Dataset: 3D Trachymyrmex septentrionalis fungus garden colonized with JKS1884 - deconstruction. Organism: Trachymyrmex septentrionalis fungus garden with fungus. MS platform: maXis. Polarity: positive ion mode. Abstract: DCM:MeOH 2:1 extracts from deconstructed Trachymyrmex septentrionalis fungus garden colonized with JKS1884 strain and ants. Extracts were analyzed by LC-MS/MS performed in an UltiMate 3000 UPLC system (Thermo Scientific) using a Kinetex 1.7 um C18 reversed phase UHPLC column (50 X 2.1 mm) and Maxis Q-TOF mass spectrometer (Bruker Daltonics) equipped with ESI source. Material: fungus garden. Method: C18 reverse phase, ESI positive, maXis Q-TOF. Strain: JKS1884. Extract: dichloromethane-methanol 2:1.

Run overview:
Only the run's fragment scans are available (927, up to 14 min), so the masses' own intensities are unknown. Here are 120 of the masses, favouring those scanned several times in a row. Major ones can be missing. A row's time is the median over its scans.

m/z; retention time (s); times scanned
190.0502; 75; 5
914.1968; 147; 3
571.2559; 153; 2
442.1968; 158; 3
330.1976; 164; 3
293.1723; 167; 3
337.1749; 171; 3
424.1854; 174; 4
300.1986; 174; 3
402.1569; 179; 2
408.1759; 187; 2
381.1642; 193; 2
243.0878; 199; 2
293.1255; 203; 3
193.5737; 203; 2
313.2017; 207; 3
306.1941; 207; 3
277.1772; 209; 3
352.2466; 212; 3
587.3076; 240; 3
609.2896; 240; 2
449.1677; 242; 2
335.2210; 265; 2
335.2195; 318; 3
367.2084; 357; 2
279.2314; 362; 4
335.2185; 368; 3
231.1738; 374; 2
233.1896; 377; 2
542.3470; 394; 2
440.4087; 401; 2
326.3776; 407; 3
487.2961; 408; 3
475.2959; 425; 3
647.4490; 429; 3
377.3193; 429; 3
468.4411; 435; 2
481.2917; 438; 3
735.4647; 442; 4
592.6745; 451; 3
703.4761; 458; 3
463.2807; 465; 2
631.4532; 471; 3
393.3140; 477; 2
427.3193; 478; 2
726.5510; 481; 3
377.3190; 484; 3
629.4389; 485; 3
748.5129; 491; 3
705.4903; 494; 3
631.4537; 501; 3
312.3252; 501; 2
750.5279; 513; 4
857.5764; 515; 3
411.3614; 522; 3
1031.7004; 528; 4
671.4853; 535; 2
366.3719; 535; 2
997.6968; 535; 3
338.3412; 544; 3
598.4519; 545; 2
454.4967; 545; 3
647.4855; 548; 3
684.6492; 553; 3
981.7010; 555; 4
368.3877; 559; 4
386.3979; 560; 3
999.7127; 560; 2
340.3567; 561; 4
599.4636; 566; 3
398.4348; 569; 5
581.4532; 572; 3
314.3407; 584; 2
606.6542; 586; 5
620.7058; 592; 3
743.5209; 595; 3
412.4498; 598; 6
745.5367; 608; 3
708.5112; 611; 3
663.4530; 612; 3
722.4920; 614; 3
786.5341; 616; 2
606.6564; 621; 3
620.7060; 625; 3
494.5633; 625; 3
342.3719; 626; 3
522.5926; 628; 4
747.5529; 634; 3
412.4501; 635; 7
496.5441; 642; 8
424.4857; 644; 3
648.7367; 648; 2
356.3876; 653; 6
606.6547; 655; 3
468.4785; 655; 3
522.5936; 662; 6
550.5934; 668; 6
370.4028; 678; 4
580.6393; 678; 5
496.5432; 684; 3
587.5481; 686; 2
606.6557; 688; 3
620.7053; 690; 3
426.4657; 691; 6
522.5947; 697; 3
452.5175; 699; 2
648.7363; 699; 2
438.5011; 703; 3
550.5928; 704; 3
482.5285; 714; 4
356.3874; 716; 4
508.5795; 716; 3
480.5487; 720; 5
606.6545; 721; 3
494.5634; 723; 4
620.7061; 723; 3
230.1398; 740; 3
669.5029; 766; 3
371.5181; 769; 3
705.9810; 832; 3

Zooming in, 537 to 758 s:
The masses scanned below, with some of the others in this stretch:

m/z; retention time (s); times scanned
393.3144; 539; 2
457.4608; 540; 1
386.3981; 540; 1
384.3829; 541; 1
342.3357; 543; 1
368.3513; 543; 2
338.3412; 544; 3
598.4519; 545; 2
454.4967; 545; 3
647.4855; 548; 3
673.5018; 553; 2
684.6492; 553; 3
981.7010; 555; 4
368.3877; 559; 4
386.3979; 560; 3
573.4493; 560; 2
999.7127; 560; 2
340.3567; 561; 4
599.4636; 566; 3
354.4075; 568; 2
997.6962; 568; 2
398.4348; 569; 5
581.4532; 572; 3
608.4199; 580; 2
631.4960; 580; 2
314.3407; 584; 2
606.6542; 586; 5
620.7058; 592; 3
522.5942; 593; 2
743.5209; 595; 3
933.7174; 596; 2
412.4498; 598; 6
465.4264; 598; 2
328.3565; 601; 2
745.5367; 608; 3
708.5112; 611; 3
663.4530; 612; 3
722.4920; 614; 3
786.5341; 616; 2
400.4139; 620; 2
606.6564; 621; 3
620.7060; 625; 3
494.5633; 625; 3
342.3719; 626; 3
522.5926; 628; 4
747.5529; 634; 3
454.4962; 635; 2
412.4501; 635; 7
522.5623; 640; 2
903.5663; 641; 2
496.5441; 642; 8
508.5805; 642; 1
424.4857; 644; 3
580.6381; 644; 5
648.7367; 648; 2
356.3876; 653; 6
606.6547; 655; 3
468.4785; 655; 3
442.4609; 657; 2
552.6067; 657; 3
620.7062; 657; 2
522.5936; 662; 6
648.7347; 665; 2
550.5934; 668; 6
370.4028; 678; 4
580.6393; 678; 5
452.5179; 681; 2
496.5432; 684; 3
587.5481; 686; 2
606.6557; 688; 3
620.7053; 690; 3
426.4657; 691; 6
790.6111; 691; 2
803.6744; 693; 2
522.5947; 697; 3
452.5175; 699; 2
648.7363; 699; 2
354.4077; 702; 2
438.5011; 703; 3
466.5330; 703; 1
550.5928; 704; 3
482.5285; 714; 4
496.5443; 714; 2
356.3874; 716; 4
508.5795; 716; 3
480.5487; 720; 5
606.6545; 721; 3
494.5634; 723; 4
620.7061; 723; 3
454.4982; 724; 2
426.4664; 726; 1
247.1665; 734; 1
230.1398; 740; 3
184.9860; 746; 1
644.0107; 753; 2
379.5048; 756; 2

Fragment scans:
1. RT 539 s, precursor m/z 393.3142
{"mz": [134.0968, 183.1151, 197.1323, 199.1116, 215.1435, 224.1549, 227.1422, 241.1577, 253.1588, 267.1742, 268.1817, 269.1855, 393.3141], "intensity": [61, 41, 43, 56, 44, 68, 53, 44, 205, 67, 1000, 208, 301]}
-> Tentative composition C28H41O+. A better scan would help confirm this.
Candidates, with the chance of each: 1alpha,25-dihydroxyvitamin D2, C=C1C(=CC=C2CCCC3(C)C2CCC3C(C)C=CC(C)C(C)(C)O)CC(O)CC1O as [M+H-2H2O]+ 16% | ergosta-7,9(11),22-trien-3beta,5beta,6beta-triol, CC(C)C(C)C=CC(C)C1CCC2C3=CC(O)C4(O)CC(O)CCC4(C)C3=CCC21C as [M+H-2H2O]+ 5% | C=C(C=CC(C)C1CCC2C3=CC=C4CCCCC4(C)C3CCC21C)C(C)C=O as [M+H]+ 4% | not listed 75%
Assigned peaks: 393.3141 = C28H41O+ (precursor) | 268.1817 = C19H24O+• | 267.1742 = C19H23O+ | 253.1588 = C18H21O+ | 241.1577 = C17H21O+ | 227.1422 = C16H19O+ | 215.1435 = C15H19O+ | 199.1116 = C14H15O+ | 197.1323 = C15H17+

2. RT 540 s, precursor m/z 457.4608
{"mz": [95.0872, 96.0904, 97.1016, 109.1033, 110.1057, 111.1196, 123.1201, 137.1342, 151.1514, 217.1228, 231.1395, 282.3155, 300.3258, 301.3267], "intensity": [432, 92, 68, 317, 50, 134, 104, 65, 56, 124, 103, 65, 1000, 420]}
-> Ion formula C29H61O3+; adduct and structure open. A better scan would help confirm this. Some main peaks are unassigned, so the spectrum may be mixed.

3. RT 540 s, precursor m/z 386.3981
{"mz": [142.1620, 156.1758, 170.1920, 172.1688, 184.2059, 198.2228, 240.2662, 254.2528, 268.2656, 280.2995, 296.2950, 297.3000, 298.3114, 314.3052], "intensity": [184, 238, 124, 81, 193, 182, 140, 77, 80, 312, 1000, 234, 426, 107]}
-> Tentative composition C24H52NO2+. A better scan would help confirm this.

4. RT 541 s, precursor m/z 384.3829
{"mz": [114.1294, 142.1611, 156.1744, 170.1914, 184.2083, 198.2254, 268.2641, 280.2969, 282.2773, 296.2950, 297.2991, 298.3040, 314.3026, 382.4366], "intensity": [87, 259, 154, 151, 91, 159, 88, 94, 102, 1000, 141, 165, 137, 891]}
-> Ion formula C24H50NO2+; adduct and structure open. A better scan would help confirm this.

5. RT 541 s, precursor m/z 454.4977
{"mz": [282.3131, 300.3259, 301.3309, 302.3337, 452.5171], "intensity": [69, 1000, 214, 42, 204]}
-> Tentative composition C30H64NO+.
Assigned peaks: 300.3259 = C19H42NO+

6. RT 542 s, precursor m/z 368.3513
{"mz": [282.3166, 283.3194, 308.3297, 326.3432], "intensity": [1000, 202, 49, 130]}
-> Tentative composition C23H46NO2+. A better scan would help confirm this.
Assigned peaks: 326.3432 = C21H44NO+ | 282.3166 = C19H40N+

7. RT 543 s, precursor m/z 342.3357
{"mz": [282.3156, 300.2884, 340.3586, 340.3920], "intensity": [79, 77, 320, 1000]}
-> Tentative composition C21H44NO2+. Some main peaks are unassigned, so the spectrum may be mixed.

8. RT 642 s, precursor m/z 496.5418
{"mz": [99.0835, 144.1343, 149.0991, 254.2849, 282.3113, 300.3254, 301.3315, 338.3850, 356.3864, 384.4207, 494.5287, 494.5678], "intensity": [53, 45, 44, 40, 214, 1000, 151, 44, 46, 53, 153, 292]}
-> Tentative composition C33H70NO+. A better scan would help confirm this.
Assigned peaks: 384.4207 = C25H54NO+ | 300.3254 = C19H42NO+ | 254.2849 = C17H36N+

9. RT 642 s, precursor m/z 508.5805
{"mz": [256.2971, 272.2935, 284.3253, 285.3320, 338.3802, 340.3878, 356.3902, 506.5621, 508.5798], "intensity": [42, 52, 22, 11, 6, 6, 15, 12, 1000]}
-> Likely formula C35H74N ([M]+, ion C35H74N+).

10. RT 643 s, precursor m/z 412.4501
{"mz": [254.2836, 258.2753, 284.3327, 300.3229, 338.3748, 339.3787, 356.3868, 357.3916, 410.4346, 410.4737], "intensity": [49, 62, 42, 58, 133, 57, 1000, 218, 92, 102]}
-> Ion formula C27H58NO+; adduct and structure open. A better scan would help confirm this.

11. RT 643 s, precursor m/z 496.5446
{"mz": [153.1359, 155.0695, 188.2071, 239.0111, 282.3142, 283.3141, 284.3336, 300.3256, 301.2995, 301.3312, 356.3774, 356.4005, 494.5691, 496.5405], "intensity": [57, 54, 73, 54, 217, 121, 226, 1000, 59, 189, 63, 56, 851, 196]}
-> Tentative composition C33H70NO+. A better scan would help confirm this.

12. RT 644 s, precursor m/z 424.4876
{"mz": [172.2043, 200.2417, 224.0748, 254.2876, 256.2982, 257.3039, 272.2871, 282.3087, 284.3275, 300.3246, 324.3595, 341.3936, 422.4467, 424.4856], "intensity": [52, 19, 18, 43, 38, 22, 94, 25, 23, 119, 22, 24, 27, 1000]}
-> Tentative composition C29H62N+. A better scan would help confirm this.

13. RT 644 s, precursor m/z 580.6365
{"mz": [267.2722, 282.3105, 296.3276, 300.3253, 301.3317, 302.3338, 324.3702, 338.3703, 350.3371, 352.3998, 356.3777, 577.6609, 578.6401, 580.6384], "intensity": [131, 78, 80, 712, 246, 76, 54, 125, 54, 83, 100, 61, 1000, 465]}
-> Tentative composition C39H82NO+. A better scan would help confirm this.

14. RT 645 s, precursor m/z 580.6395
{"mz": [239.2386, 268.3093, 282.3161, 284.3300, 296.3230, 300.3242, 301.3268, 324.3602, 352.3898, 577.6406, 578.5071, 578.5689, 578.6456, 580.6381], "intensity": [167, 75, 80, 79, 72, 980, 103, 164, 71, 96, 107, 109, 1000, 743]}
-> Ion formula C39H82NO+; adduct and structure open. A better scan would help confirm this.

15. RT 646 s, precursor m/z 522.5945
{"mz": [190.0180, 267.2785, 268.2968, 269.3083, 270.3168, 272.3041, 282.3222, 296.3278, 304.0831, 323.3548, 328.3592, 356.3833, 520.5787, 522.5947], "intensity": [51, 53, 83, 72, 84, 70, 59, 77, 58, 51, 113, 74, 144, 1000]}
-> Tentative composition C36H76N+. A better scan would help confirm this.

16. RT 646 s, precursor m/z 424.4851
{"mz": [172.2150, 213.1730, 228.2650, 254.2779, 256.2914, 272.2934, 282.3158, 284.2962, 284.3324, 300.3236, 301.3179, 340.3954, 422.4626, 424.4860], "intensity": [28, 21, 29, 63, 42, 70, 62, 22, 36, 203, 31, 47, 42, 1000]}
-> Tentative composition C29H62N+. A better scan would help confirm this.

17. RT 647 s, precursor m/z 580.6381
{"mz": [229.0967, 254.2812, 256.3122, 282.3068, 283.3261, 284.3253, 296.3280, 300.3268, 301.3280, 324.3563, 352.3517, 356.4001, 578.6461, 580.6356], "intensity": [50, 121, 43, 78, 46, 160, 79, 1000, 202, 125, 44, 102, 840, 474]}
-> Ion formula C39H82NO+; adduct and structure open. A better scan would help confirm this.

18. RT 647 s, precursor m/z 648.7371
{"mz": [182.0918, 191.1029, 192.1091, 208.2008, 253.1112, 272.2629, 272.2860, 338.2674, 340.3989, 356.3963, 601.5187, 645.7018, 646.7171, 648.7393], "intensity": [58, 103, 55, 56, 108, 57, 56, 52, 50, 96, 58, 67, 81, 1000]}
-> Tentative composition C45H94N+. A better scan would help confirm this.

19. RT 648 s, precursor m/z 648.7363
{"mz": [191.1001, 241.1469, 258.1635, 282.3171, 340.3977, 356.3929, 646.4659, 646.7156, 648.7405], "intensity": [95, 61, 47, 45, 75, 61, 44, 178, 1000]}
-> Tentative composition C45H94N+. A better scan would help confirm this.

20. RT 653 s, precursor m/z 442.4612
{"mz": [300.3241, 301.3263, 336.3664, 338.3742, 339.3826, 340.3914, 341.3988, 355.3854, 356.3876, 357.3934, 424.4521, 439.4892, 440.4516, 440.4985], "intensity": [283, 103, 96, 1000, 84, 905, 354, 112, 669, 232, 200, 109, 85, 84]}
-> Ion formula C28H60NO2+; adduct and structure open. A better scan would help confirm this.

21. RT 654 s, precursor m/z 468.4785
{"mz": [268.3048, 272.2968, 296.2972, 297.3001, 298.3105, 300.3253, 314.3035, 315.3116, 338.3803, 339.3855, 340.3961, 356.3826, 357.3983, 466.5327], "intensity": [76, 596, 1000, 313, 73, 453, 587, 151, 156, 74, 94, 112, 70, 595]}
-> Tentative composition C30H62NO2+. A better scan would help confirm this.

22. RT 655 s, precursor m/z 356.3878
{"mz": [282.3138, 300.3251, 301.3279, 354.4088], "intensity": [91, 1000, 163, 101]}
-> Precursor loses C4H8 to 300.3251. Tentative formulas, best first: C23H50NO+ 0.68. The first would be C23H49NO as [M+H]+. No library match.

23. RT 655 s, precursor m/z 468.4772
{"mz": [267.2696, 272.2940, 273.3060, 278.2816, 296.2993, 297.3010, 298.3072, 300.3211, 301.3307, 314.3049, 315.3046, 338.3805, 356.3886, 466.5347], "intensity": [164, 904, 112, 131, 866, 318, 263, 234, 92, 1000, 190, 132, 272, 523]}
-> Tentative composition C30H62NO2+. A better scan would help confirm this.

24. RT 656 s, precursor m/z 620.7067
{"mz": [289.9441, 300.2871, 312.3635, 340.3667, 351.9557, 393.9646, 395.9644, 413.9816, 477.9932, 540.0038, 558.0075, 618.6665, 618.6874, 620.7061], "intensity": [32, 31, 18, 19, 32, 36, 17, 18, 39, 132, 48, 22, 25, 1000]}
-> Likely inorganic or metal-containing ion. A better scan would help confirm this.

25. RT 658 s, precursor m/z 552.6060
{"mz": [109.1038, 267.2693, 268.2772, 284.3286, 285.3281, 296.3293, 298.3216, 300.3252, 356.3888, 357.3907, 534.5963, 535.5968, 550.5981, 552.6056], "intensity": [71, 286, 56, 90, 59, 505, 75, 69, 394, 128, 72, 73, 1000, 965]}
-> Ion formula C37H78NO+; adduct and structure open. A better scan would help confirm this.

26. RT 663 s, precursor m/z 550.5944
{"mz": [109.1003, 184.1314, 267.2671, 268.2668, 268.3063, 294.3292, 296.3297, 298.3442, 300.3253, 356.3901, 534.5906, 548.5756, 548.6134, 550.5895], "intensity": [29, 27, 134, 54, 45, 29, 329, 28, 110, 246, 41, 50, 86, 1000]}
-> Tentative composition C37H76NO+. A better scan would help confirm this.

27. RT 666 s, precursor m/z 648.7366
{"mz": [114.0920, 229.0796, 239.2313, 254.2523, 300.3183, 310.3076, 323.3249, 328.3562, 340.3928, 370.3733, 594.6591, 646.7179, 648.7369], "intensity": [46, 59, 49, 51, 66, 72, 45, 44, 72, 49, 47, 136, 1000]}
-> Tentative composition C45H94N+. A better scan would help confirm this.

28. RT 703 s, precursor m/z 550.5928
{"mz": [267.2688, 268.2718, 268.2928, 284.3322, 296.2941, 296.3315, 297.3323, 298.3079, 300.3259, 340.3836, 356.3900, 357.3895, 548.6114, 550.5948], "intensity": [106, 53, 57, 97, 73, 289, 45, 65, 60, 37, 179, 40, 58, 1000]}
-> Tentative composition C37H76NO+. A better scan would help confirm this.
Assigned peaks: 550.5948 = C37H76NO+ (precursor) | 356.3900 = C23H50NO+ | 300.3259 = C19H42NO+ | 296.3315 = C20H42N+ | 296.2941 = C19H38NO+ | 284.3322 = C19H42N+ | 267.2688 = C18H35O+

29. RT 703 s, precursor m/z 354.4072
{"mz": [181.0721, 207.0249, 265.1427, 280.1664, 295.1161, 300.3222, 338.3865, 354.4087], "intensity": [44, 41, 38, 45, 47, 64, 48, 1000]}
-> Tentative composition C24H52N+. A better scan would help confirm this.

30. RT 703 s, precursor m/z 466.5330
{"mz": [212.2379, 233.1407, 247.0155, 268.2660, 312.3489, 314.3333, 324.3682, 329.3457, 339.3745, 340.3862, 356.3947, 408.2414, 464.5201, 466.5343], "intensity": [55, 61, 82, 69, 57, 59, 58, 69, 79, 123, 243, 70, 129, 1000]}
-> Tentative composition C32H68N+. A better scan would help confirm this.

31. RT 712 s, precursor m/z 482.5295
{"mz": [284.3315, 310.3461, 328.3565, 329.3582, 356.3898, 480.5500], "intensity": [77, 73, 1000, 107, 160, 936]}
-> Tentative composition C32H68NO+.
Assigned peaks: 356.3898 = C23H50NO+ | 328.3565 = C21H46NO+ | 310.3461 = C21H44N+ | 284.3315 = C19H42N+

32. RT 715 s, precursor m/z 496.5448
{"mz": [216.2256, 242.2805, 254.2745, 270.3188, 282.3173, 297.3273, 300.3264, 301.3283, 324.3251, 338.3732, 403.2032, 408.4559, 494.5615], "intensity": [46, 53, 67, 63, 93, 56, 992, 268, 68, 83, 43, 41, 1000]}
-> Tentative composition C33H70NO+. A better scan would help confirm this.

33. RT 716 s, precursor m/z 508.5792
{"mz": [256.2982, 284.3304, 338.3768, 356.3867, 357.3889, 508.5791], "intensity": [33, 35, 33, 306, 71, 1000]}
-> Tentative composition C35H74N+. A better scan would help confirm this.

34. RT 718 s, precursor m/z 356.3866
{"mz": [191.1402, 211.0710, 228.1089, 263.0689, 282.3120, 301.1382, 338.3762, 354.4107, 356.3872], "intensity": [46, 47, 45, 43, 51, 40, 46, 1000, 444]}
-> Tentative composition C23H50NO+. A better scan would help confirm this. Some main peaks are unassigned, so the spectrum may be mixed.

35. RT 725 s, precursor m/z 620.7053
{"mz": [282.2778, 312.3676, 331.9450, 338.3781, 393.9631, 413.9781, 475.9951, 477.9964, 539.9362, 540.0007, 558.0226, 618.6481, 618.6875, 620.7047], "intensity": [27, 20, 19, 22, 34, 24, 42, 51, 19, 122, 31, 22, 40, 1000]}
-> Likely inorganic or metal-containing ion. A better scan would help confirm this.

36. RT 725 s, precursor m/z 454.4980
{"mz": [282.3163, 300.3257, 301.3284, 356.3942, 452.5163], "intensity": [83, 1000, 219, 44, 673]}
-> Tentative composition C30H64NO+. A better scan would help confirm this.
Assigned peaks: 300.3257 = C19H42NO+ | 282.3163 = C19H40N+

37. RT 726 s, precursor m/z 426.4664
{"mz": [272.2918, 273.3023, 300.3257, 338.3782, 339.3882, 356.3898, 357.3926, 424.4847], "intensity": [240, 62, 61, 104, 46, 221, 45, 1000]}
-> Ion formula C28H60NO+; adduct and structure open. A better scan would help confirm this. Some main peaks are unassigned, so the spectrum may be mixed.

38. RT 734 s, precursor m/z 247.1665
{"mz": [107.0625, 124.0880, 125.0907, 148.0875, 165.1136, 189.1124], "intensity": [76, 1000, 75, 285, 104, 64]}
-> Tentative composition C12H19N6+.
Assigned peaks: 165.1136 = C8H13N4+ | 148.0875 = C8H10N3+ | 124.0880 = C6H10N3+

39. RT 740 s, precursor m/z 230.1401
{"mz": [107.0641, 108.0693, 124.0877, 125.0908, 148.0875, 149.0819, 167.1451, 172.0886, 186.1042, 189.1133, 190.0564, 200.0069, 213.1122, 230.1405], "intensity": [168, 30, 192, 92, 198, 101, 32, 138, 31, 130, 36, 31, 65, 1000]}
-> Tentative composition C12H16N5+. A better scan would help confirm this.

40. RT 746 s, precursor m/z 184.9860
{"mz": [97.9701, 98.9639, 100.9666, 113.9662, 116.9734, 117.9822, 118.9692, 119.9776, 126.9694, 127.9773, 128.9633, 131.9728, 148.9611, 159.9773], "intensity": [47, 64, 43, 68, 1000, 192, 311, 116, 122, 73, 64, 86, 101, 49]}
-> Likely inorganic or metal-containing ion.

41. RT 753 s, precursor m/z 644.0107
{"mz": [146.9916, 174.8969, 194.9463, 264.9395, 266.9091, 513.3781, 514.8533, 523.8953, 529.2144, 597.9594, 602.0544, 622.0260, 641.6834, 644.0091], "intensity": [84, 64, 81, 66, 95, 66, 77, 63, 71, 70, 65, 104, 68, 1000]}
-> Likely inorganic or metal-containing ion.

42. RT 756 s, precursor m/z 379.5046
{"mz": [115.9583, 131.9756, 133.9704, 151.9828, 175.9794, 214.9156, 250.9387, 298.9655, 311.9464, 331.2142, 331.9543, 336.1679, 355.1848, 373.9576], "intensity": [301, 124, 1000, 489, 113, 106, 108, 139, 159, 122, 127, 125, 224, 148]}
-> Likely inorganic or metal-containing ion.

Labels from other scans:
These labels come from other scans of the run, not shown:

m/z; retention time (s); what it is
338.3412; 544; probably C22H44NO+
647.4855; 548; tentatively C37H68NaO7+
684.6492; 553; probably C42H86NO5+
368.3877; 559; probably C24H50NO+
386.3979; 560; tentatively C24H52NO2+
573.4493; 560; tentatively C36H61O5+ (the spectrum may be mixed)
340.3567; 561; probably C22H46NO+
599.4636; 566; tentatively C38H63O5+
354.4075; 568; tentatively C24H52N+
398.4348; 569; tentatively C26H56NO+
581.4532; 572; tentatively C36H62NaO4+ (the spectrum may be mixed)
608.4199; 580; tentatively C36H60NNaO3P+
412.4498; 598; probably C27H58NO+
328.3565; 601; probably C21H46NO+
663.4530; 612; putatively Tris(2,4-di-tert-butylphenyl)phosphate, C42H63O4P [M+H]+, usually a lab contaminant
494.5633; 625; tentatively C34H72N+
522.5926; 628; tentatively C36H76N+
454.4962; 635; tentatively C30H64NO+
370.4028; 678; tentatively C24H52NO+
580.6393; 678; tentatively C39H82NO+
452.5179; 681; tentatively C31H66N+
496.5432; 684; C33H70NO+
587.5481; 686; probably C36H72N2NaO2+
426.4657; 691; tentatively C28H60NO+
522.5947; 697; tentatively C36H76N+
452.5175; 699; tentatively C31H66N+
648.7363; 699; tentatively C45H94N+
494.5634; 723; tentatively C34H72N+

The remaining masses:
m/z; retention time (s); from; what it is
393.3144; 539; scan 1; tentatively C28H41O+
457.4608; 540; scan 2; probably C29H61O3+ (the spectrum may be mixed)
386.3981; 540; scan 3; tentatively C24H52NO2+
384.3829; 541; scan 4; probably C24H50NO2+
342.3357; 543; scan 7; tentatively C21H44NO2+ (the spectrum may be mixed)
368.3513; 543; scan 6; tentatively C23H46NO2+
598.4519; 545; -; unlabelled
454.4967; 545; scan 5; tentatively C30H64NO+
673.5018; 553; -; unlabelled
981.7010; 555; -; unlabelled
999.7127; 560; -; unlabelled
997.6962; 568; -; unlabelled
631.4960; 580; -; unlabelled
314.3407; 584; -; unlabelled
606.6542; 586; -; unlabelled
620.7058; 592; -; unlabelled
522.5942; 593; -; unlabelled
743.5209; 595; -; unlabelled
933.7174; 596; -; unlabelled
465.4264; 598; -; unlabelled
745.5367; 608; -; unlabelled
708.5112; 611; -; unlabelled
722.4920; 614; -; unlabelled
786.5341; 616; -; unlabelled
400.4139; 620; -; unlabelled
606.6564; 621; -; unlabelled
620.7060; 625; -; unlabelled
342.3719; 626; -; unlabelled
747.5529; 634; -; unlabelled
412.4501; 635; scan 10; probably C27H58NO+
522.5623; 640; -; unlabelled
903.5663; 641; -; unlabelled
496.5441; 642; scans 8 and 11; tentatively C33H70NO+
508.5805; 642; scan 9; probably C35H74N [M]+
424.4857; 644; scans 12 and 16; tentatively C29H62N+
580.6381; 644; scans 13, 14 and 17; tentatively C39H82NO+
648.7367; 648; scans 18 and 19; tentatively C45H94N+
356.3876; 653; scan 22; unlabelled
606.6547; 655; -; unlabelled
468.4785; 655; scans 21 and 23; tentatively C30H62NO2+
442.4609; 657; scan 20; probably C28H60NO2+
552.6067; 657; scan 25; probably C37H78NO+
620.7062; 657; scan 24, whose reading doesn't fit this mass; unlabelled
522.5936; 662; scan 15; tentatively C36H76N+
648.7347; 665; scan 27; tentatively C45H94N+
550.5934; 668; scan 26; tentatively C37H76NO+
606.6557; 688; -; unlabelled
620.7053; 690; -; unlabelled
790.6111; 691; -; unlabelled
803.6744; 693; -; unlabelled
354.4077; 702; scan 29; tentatively C24H52N+
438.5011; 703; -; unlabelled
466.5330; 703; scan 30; tentatively C32H68N+
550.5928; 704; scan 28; tentatively C37H76NO+
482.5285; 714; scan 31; tentatively C32H68NO+
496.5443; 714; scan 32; tentatively C33H70NO+
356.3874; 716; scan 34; tentatively C23H50NO+ (the spectrum may be mixed)
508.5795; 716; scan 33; tentatively C35H74N+
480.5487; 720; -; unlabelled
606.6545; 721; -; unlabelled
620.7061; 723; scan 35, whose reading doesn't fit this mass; unlabelled
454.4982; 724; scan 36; tentatively C30H64NO+
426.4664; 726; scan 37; probably C28H60NO+ (the spectrum may be mixed)
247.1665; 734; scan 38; tentatively C12H19N6+
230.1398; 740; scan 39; tentatively C12H16N5+
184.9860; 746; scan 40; probably an inorganic or metal-containing ion
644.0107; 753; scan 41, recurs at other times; probably an inorganic or metal-containing ion (perhaps background, or a peak's tail)
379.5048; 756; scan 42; probably an inorganic or metal-containing ion